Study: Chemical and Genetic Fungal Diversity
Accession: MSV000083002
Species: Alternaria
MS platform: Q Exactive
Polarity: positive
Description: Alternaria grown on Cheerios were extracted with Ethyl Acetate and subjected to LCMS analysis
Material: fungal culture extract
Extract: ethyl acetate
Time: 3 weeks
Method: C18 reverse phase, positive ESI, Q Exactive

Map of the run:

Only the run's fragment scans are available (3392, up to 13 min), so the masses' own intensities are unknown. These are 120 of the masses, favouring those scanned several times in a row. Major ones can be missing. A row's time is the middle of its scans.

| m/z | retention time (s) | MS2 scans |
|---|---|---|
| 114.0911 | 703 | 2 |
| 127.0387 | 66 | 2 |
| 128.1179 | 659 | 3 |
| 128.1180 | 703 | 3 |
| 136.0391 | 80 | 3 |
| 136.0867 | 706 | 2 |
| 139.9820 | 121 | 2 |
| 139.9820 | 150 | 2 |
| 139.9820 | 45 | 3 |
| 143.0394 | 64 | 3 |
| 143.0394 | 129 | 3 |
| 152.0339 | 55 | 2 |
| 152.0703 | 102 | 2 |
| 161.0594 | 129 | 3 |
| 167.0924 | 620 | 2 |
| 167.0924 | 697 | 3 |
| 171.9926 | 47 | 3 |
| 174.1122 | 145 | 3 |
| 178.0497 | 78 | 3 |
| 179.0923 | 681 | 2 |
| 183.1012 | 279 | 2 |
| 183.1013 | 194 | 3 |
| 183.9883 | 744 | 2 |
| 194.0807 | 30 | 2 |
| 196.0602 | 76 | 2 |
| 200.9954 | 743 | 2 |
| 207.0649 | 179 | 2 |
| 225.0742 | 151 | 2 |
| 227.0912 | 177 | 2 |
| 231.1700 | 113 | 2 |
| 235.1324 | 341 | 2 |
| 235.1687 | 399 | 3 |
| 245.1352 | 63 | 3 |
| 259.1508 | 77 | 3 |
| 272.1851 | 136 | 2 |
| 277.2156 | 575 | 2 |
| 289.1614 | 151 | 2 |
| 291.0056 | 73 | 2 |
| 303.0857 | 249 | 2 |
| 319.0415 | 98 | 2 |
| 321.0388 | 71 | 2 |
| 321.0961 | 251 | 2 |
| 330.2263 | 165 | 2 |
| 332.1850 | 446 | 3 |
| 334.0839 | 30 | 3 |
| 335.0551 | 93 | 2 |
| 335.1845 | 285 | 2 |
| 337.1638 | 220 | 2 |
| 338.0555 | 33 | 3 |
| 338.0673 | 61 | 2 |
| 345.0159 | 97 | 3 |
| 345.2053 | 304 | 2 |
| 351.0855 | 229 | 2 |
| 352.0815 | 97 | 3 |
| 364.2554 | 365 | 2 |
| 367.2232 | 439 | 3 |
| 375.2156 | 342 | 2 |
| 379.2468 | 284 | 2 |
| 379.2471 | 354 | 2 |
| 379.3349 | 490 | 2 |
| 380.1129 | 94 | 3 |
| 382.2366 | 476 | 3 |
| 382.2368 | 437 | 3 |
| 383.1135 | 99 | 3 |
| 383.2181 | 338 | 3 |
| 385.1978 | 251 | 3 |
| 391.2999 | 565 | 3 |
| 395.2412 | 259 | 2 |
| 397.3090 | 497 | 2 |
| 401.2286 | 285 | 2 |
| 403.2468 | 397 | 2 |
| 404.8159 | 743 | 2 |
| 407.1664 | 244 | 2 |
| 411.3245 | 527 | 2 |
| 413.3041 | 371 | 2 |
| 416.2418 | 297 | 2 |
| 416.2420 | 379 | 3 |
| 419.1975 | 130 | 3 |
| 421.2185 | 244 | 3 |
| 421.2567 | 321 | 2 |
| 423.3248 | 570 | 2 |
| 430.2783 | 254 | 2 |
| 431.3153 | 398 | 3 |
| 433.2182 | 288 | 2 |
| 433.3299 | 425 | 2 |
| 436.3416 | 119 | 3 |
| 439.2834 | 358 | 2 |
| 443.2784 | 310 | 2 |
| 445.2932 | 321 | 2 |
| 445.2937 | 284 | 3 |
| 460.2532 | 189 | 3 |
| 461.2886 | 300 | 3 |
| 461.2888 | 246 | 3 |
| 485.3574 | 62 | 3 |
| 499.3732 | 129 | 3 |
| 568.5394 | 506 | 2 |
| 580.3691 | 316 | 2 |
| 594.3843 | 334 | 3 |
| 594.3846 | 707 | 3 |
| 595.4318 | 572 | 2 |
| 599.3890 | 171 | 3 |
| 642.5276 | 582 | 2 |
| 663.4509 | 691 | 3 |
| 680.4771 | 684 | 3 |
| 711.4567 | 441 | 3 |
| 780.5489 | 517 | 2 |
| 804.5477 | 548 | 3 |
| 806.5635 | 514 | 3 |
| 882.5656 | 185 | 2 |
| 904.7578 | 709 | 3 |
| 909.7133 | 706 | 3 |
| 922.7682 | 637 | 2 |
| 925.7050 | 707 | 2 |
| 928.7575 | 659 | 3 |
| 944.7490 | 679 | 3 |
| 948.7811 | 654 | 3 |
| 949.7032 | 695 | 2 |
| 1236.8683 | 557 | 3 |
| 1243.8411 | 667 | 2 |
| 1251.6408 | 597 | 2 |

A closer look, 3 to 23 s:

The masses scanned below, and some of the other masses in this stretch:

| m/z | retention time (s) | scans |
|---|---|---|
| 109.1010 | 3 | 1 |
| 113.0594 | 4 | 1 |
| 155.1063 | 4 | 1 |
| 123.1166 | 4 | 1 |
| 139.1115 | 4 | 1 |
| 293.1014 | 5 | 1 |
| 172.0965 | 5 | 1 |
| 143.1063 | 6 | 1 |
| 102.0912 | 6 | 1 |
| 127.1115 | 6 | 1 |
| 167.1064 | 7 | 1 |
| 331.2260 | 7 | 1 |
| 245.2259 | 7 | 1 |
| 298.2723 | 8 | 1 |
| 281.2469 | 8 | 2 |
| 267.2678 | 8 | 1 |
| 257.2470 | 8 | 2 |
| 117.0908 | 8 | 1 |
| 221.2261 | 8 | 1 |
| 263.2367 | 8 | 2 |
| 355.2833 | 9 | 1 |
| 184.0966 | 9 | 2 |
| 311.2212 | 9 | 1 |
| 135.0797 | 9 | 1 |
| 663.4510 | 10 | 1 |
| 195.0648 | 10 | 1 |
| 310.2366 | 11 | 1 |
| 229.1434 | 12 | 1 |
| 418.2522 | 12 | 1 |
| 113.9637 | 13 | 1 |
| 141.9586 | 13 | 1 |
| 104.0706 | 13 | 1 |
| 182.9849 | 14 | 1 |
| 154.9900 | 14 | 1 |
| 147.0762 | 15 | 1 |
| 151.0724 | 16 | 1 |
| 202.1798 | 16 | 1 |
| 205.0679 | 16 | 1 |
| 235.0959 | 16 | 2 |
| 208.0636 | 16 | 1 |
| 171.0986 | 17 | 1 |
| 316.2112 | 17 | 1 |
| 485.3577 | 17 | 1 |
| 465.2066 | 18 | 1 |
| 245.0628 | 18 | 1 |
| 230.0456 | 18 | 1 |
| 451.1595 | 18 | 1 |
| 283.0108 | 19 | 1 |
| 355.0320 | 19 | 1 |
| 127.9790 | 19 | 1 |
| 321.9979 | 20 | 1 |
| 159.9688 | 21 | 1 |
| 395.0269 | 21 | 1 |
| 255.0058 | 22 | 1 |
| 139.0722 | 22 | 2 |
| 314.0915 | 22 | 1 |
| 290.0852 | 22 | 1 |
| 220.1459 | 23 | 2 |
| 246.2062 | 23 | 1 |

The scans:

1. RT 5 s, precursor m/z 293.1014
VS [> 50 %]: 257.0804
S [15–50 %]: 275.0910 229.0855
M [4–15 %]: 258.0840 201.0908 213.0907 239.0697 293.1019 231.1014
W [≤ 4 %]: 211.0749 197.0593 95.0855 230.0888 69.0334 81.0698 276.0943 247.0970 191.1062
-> [M+H]+, C15H16O6, COc1cc(O)c2c(c1)C1=CC(O)C(O)CC1(C)OC2=O, Altenuene [level 2]. Class: Organoheterocyclic compounds / Benzopyrans.
Peaks: 191.1062 C12H15O2+ | 197.0593 C13H9O2+ | 201.0908 C13H13O2+ loss of C2H4O4 | 211.0749 C14H11O2+ | 213.0907 C14H13O2+ loss of CH4O4 | 229.0855 C14H13O3+ loss of CH2O2 + H2O | 231.1014 C14H15O3+ loss of CH2O3 | 239.0697 C15H11O3+ loss of 3 H2O | 247.0970 C14H15O4+ loss of CH2O2 | 257.0804 C15H13O4+ loss of 2 H2O | 275.0910 C15H15O5+ loss of H2O | 293.1019 C15H17O6+ (precursor)

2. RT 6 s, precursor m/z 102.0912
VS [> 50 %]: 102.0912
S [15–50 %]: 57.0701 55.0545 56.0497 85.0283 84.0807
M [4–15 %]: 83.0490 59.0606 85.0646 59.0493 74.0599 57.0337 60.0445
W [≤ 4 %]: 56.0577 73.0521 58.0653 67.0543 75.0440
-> Ion formula C5H12NO+; adduct and structure open. Confidence 1.00.
Peaks: 55.0545 C4H7+ loss of CH5NO | 56.0497 C3H6N+ loss of C2H6O | 57.0337 C3H5O+ loss of C2H7N | 57.0701 C4H9+ loss of CH3NO | 58.0653 C3H8N+ loss of C2H4O | 59.0493 C3H7O+ loss of C2H5N | 60.0445 C2H6NO+ loss of C3H6 | 67.0543 C5H7+ loss of H2O + NH3 | 74.0599 C3H8NO+ loss of C2H4 | 84.0807 C5H10N+ loss of H2O | 85.0646 C5H9O+ loss of NH3 | 102.0912 C5H12NO+ (precursor)

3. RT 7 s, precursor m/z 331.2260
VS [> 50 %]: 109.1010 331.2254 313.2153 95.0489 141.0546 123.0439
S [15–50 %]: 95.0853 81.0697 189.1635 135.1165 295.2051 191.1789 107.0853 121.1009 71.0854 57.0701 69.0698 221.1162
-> Ion formula C21H31O3+; adduct and structure open. Confidence 1.00. Likely class: Prenol lipids.
Peaks: 57.0701 C4H9+ | 69.0698 C5H9+ | 71.0854 C5H11+ | 81.0697 C6H9+ | 95.0489 C6H7O+ | 95.0853 C7H11+ | 107.0853 C8H11+ | 109.1010 C8H13+ | 123.0439 C7H7O2+ | 135.1165 C10H15+ | 141.0546 C7H9O3+ | 189.1635 C14H21+ | 191.1789 C14H23+ | 221.1162 C13H17O3+ | 295.2051 C21H27O+ loss of 2 H2O | 313.2153 C21H29O2+ loss of H2O | 331.2254 C21H31O3+ (precursor)

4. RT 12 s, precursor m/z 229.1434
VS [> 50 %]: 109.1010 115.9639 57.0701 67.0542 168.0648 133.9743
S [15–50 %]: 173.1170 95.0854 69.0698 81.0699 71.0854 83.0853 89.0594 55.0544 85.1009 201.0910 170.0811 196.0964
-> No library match. Formula: undetermined. Precursor loses C6H10O4 to 83.0853. Small ions: 173.1170 C9H17O3+, 170.0811 C8H12NO3+, 109.1010 C8H13+, 95.0854 C7H11+, 89.0594 C4H9O2+, 85.1009 C6H13+, 83.0853 C6H11+, 81.0699 C6H9+, 71.0854 C5H11+, 69.0698 C5H9+, 67.0542 C5H7+, 57.0701 C4H9+, 55.0544 C4H7+.

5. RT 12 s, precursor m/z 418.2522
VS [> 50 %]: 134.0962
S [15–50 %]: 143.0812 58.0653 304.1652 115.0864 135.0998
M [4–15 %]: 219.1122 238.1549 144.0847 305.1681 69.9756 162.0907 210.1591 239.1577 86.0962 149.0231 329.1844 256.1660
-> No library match. Formula: undetermined. Small ions: 143.0812 C6H11N2O2+, 134.0962 C9H12N+, 115.0864 C5H11N2O+, 58.0653 C3H8N+.

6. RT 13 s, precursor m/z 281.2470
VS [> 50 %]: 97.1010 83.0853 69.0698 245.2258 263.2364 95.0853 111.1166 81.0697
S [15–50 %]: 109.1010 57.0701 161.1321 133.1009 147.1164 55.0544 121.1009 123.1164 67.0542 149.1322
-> Ion formula C18H33O2+; adduct and structure open. Confidence 1.00. Likely class: Fatty Acyls.
Peaks: 55.0544 C4H7+ | 57.0701 C4H9+ | 67.0542 C5H7+ | 69.0698 C5H9+ | 81.0697 C6H9+ | 83.0853 C6H11+ | 95.0853 C7H11+ | 97.1010 C7H13+ | 109.1010 C8H13+ | 111.1166 C8H15+ | 123.1164 C9H15+ | 133.1009 C10H13+ | 147.1164 C11H15+ | 149.1322 C11H17+ | 245.2258 C18H29+ loss of 2 H2O | 263.2364 C18H31O+ loss of H2O

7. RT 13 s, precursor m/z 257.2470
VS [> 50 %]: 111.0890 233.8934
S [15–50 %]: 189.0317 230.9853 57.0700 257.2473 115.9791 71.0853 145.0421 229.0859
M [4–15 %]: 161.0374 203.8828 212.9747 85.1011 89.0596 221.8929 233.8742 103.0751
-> Ion formula probably C16H33O2+. A better scan would help confirm this. Some main peaks are unassigned, so the spectrum may be mixed.

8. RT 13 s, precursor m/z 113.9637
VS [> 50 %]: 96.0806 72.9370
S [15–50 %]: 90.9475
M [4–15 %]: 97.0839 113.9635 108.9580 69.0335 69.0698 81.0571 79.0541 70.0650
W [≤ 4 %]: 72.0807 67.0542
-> Reads as iron adduct ion (FeC2H4NO+). A better scan would help confirm this. Confidence 0.95.

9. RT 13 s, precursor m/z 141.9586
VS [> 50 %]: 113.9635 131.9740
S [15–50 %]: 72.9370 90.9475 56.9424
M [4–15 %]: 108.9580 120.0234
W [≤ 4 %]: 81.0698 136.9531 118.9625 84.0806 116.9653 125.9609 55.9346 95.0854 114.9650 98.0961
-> Likely inorganic or metal-containing ion. Confidence 0.80.

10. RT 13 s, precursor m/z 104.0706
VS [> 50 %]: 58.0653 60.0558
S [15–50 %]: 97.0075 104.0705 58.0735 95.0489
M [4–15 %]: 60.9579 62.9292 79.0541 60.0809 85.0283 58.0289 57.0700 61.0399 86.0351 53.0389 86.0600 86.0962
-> C4H10NO2+; most likely C4H9NO2 as [M+H]+. No structure assigned.

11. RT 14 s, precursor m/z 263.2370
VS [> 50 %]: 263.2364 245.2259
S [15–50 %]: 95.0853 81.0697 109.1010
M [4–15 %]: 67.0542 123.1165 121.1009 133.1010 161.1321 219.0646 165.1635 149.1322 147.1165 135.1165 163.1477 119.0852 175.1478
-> Ion formula C18H31O+; adduct and structure open. Confidence 1.00. Likely class: Fatty Acyls.
Peaks: 67.0542 C5H7+ | 81.0697 C6H9+ | 95.0853 C7H11+ | 109.1010 C8H13+ | 119.0852 C9H11+ | 123.1165 C9H15+ | 133.1010 C10H13+ | 135.1165 C10H15+ | 147.1165 C11H15+ | 149.1322 C11H17+ | 161.1321 C12H17+ | 163.1477 C12H19+ | 165.1635 C12H21+ loss of C6H10O | 175.1478 C13H19+ loss of C5H12O | 245.2259 C18H29+ loss of H2O | 263.2364 C18H31O+ (precursor)

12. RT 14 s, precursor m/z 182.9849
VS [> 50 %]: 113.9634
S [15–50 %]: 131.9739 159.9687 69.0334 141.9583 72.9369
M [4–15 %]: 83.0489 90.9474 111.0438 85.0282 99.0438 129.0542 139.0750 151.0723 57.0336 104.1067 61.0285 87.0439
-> Likely inorganic or metal-containing ion. Confidence 0.80.

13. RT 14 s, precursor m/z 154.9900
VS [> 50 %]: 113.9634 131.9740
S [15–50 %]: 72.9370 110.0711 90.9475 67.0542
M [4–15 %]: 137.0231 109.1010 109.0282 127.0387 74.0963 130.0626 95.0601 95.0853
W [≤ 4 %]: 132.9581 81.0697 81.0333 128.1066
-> Likely inorganic or metal-containing ion. Confidence 0.80.

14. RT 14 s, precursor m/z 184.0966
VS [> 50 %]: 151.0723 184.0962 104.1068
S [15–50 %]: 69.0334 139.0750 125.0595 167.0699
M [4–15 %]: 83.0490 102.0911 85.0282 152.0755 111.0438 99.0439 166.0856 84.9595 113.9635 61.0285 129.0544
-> Ion formula probably C9H14NO3+.

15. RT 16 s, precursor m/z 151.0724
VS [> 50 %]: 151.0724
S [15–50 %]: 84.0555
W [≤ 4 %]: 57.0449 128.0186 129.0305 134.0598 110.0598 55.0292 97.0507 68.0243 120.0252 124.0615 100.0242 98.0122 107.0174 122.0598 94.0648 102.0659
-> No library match. Formula: undetermined. Small ions: 110.0598 C6H8NO+, 97.0507 C3H5N4+, 84.0555 C3H6N3+, 68.0243 C2H2N3+, 57.0449 C2H5N2+.

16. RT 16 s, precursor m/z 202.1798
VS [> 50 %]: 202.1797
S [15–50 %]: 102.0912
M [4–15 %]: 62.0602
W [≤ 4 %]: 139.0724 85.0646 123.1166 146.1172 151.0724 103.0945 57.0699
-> [M+H]+ of C11H23NO2, probably 4-Hydroxy-1-(2-hydroxyethyl)-2,2,6,6-tetramethylpiperidine, CC1(C)CC(O)CC(C)(C)N1CCO. Confidence 0.78. Likely class: Piperidines.
Chance of each structure for C11H23NO2 [M+H]+: 4-Hydroxy-1-(2-hydroxyethyl)-2,2,6,6-tetramethylpiperidine, CC1(C)CC(O)CC(C)(C)N1CCO, p=0.78 | 1-(2-hydroxyethyl)-2,2,5,6-tetramethylpiperidin-4-ol, CC1C(O)CC(C)(C)N(CCO)C1C, p=0.04 | 1-(2-hydroxyethyl)-2,2,5,5-tetramethylpiperidin-4-ol, CC1(C)CN(CCO)C(C)(C)CC1O, p=0.04 | none of these, p=0.14
Peaks: 62.0602 C2H8NO+ | 85.0646 C5H9O+ | 102.0912 C5H12NO+ | 123.1166 C9H15+ | 146.1172 C7H16NO2+ loss of C4H8 | 202.1797 C11H24NO2+ (precursor)

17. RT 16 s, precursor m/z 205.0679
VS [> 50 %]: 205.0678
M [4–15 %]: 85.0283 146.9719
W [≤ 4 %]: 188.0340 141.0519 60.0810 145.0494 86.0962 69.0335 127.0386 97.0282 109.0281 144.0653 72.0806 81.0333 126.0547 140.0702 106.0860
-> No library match. Formula: undetermined. Precursor loses CH2O2 + H2O to 141.0519. Small ions: 140.0702 C7H10NO2+, 126.0547 C6H8NO2+, 81.0333 C5H5O+, 69.0335 C4H5O+.

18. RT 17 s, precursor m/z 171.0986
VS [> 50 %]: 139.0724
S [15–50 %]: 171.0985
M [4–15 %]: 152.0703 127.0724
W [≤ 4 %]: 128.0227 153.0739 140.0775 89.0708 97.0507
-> [M+H]+ of C5H10N6O, probably 2-N-(methoxymethyl)-1,3,5-triazine-2,4,6-triamine, COCNc1nc(N)nc(N)n1. Confidence 0.73. Likely class: Triazines.
Chance of each structure for C5H10N6O [M+H]+: 2-N-(methoxymethyl)-1,3,5-triazine-2,4,6-triamine, COCNc1nc(N)nc(N)n1, p=0.73 | none of these, p=0.27

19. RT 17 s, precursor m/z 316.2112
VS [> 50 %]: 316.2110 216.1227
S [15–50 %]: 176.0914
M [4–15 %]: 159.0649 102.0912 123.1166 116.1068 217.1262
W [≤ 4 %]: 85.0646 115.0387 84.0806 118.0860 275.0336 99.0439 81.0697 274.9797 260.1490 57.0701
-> [M+H]+ of C16H29NO5; best candidate, uncertain: COC(=O)CCC(=O)OCCN1C(C)(C)CC(O)CC1(C)C. Confidence 0.65.
Chance of each structure for C16H29NO5 [M+H]+: COC(=O)CCC(=O)OCCN1C(C)(C)CC(O)CC1(C)C, p=0.65 | C=C(CC(=O)OC)OOCCN1C(C)(C)CC(O)CC1(C)C, p=0.06 | COC(=O)CCC(=O)OCCN1C(C)(C)CCC(O)C1(C)C, p=0.03 | none of these, p=0.26
Peaks: 84.0806 C5H10N+ | 85.0646 C5H9O+ | 102.0912 C5H12NO+ | 115.0387 C5H7O3+ | 116.1068 C6H14NO+ | 118.0860 C5H12NO2+ | 123.1166 C9H15+ | 159.0649 C7H11O4+ | 176.0914 C7H14NO4+ | 216.1227 C10H18NO4+ | 316.2110 C16H30NO5+ (precursor)

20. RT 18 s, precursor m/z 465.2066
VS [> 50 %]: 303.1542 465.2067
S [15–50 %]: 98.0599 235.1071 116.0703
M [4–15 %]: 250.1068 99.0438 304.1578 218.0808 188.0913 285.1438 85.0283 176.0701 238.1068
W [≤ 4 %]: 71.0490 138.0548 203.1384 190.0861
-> Tentatively COC1=C(NC(CCC(N)=O)COC2OC(CO)C(O)C(O)C2O)CC(O)(CO)CC1=O or a related isomer (C19H32N2O11, [M+H]+). Confidence 0.52.
Chance of each structure for C19H32N2O11 [M+H]+: COC1=C(NC(CCC(N)=O)COC2OC(CO)C(O)C(O)C2O)CC(O)(CO)CC1=O, p=0.26 | COC1=C(NC(CCC(N)=O)COC2C(CO)OC(O)C(O)C2O)CC(O)(CO)CC1=O, p=0.13 | none of these, p=0.61
Peaks: 85.0283 C4H5O2+ | 98.0599 C5H8NO+ | 99.0438 C5H7O2+ | 116.0703 C5H10NO2+ | 176.0701 C10H10NO2+ | 188.0913 C8H14NO4+ | 218.0808 C12H12NO3+ | 235.1071 C12H15N2O3+ | 238.1068 C12H16NO4+ | 250.1068 C13H16NO4+ | 285.1438 C13H21N2O5+ | 303.1542 C13H23N2O6+ | 465.2067 C19H33N2O11+ (precursor)

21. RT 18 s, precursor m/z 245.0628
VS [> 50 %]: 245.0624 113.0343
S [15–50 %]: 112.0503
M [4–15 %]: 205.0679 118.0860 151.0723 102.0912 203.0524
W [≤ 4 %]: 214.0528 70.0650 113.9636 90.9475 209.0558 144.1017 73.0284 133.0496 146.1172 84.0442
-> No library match. Formula: undetermined. Small ions: 113.0343 C4H5N2O2+, 112.0503 C4H6N3O+.

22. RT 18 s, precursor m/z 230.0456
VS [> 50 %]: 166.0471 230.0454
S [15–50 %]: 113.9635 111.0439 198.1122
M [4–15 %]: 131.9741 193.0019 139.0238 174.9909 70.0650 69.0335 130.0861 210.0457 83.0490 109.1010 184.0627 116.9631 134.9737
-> C7H13NNaO4S+; most likely C7H13NO4S as [M+Na]+. No structure assigned. Confidence 0.90. Likely class: Carboxylic acids and derivatives. A better scan would help confirm this.
Chance of each structure for C7H13NO4S [M+Na]+: N-Acetylmethionine sulfoxide, CC(=O)NC(CCS(C)=O)C(=O)O, p=0.26 | none of these, p=0.74
Peaks: 69.0335 C4H5O+ | 70.0650 C4H8N+ | 83.0490 C5H7O+ | 111.0439 C6H7O2+ | 113.9635 C3NO2S+ | 116.9631 C3HO3S+ | 130.0861 C6H12NO2+ loss of CHNaO2S | 131.9741 C3H2NO3S+ | 134.9737 C3H3O4S+ loss of C4H10NNa | 166.0471 C6H9NNaO3+ loss of CH4OS | 230.0454 C7H13NNaO4S+ (precursor)

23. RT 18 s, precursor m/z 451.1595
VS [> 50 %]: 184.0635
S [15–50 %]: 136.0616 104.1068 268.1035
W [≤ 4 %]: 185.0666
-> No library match. Formula: undetermined. Small ions: 136.0616 C5H6N5+, 104.1068 C5H14NO+.

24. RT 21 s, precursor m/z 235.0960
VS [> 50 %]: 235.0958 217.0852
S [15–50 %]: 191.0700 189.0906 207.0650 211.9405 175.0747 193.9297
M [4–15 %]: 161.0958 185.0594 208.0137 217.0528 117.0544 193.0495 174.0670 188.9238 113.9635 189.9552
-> Ion formula C13H15O4+; adduct and structure open. Confidence 1.00.
Peaks: 117.0544 C5H9O3+ | 161.0958 C11H13O+ loss of C2H2O3 | 175.0747 C11H11O2+ loss of C2H4O2 | 185.0594 C12H9O2+ | 189.0906 C12H13O2+ loss of CH2O2 | 191.0700 C11H11O3+ loss of C2H4O | 193.0495 C10H9O4+ loss of C3H6 | 207.0650 C11H11O4+ loss of C2H4 | 217.0852 C13H13O3+ loss of H2O | 235.0958 C13H15O4+ (precursor)

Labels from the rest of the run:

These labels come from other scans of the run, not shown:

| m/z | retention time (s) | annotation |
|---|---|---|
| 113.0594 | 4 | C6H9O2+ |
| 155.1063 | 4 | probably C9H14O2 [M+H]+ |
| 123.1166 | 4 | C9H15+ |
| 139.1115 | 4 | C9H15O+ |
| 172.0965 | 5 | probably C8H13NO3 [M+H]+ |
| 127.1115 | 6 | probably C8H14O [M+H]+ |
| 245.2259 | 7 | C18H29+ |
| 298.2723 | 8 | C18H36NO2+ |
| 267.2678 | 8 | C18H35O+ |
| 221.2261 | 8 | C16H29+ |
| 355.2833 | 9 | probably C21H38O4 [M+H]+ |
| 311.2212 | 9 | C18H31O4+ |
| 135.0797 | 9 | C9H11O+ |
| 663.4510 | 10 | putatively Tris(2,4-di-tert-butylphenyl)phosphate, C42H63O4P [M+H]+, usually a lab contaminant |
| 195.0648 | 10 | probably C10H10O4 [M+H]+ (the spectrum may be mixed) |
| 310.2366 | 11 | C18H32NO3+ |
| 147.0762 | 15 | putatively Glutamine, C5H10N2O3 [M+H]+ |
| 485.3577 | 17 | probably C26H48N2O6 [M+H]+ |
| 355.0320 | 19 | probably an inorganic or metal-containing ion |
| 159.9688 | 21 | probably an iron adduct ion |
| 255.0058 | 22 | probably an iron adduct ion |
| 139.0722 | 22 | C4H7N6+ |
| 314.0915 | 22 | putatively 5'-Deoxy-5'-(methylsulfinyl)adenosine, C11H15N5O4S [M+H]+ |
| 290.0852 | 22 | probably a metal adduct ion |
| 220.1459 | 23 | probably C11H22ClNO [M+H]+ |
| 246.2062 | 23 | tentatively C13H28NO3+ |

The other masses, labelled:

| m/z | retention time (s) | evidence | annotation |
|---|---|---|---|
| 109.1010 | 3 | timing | probably [M+H-H2O]+ of the molecule that gives 127.1115 (C8H14O) |
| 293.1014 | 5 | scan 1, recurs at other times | putatively Altenuene, C15H16O6 [M+H]+ (perhaps background, or a peak's tail) |
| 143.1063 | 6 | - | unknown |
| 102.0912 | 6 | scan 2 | C5H12NO+ |
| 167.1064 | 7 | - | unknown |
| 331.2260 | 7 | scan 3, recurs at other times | C21H31O3+ (perhaps background, or a peak's tail) |
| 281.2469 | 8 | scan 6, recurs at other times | C18H33O2+ (perhaps background, or a peak's tail) |
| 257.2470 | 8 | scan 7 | tentatively C16H33O2+ (the spectrum may be mixed) |
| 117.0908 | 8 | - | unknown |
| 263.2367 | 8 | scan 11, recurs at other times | C18H31O+ (perhaps background, or a peak's tail) |
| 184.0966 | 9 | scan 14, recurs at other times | tentatively C9H14NO3+ (perhaps background, or a peak's tail) |
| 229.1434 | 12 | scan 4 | unknown |
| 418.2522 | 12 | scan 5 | unknown |
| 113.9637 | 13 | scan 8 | probably an iron adduct ion |
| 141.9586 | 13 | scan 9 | probably an inorganic or metal-containing ion |
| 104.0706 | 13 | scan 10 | probably C4H9NO2 [M+H]+ |
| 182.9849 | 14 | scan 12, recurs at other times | probably an inorganic or metal-containing ion (perhaps background, or a peak's tail) |
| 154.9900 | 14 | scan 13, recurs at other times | probably an inorganic or metal-containing ion (perhaps background, or a peak's tail) |
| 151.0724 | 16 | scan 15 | unknown |
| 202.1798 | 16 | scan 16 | likely 4-Hydroxy-1-(2-hydroxyethyl)-2,2,6,6-tetramethylpiperidine, C11H23NO2 [M+H]+, usually a lab contaminant |
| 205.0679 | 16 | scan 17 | unknown |
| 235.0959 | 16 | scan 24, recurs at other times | C13H15O4+ (perhaps background, or a peak's tail) |
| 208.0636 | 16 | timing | probably [M+H]+ of the molecule that gives 230.0456 (C7H13NO4S) |
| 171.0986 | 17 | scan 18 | likely 2-N-(methoxymethyl)-1,3,5-triazine-2,4,6-triamine, C5H10N6O [M+H]+ |
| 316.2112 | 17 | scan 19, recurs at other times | tentatively COC(=O)CCC(=O)OCCN1C(C)(C)CC(O)CC1(C)C, C16H29NO5 [M+H]+, usually a lab contaminant (perhaps background, or a peak's tail) |
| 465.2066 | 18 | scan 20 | tentatively COC1=C(NC(CCC(N)=O)COC2OC(CO)C(O)C(O)C2O)CC(O)(CO)CC1=O or an isomer, C19H32N2O11 [M+H]+ |
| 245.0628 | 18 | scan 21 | unknown |
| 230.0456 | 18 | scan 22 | probably C7H13NO4S [M+Na]+ |
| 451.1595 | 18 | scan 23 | unknown |
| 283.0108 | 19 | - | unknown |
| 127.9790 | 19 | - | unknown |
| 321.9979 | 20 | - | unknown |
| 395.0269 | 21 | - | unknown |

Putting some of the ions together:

- At 6 s, 2 masses probably come from one molecule, C8H14O: 127.1115 [M+H]+ and 109.1010 [M+H-H2O]+.
- At 18 s, 2 masses probably come from one molecule, C7H13NO4S: 230.0456 [M+Na]+ and 208.0636 [M+H]+.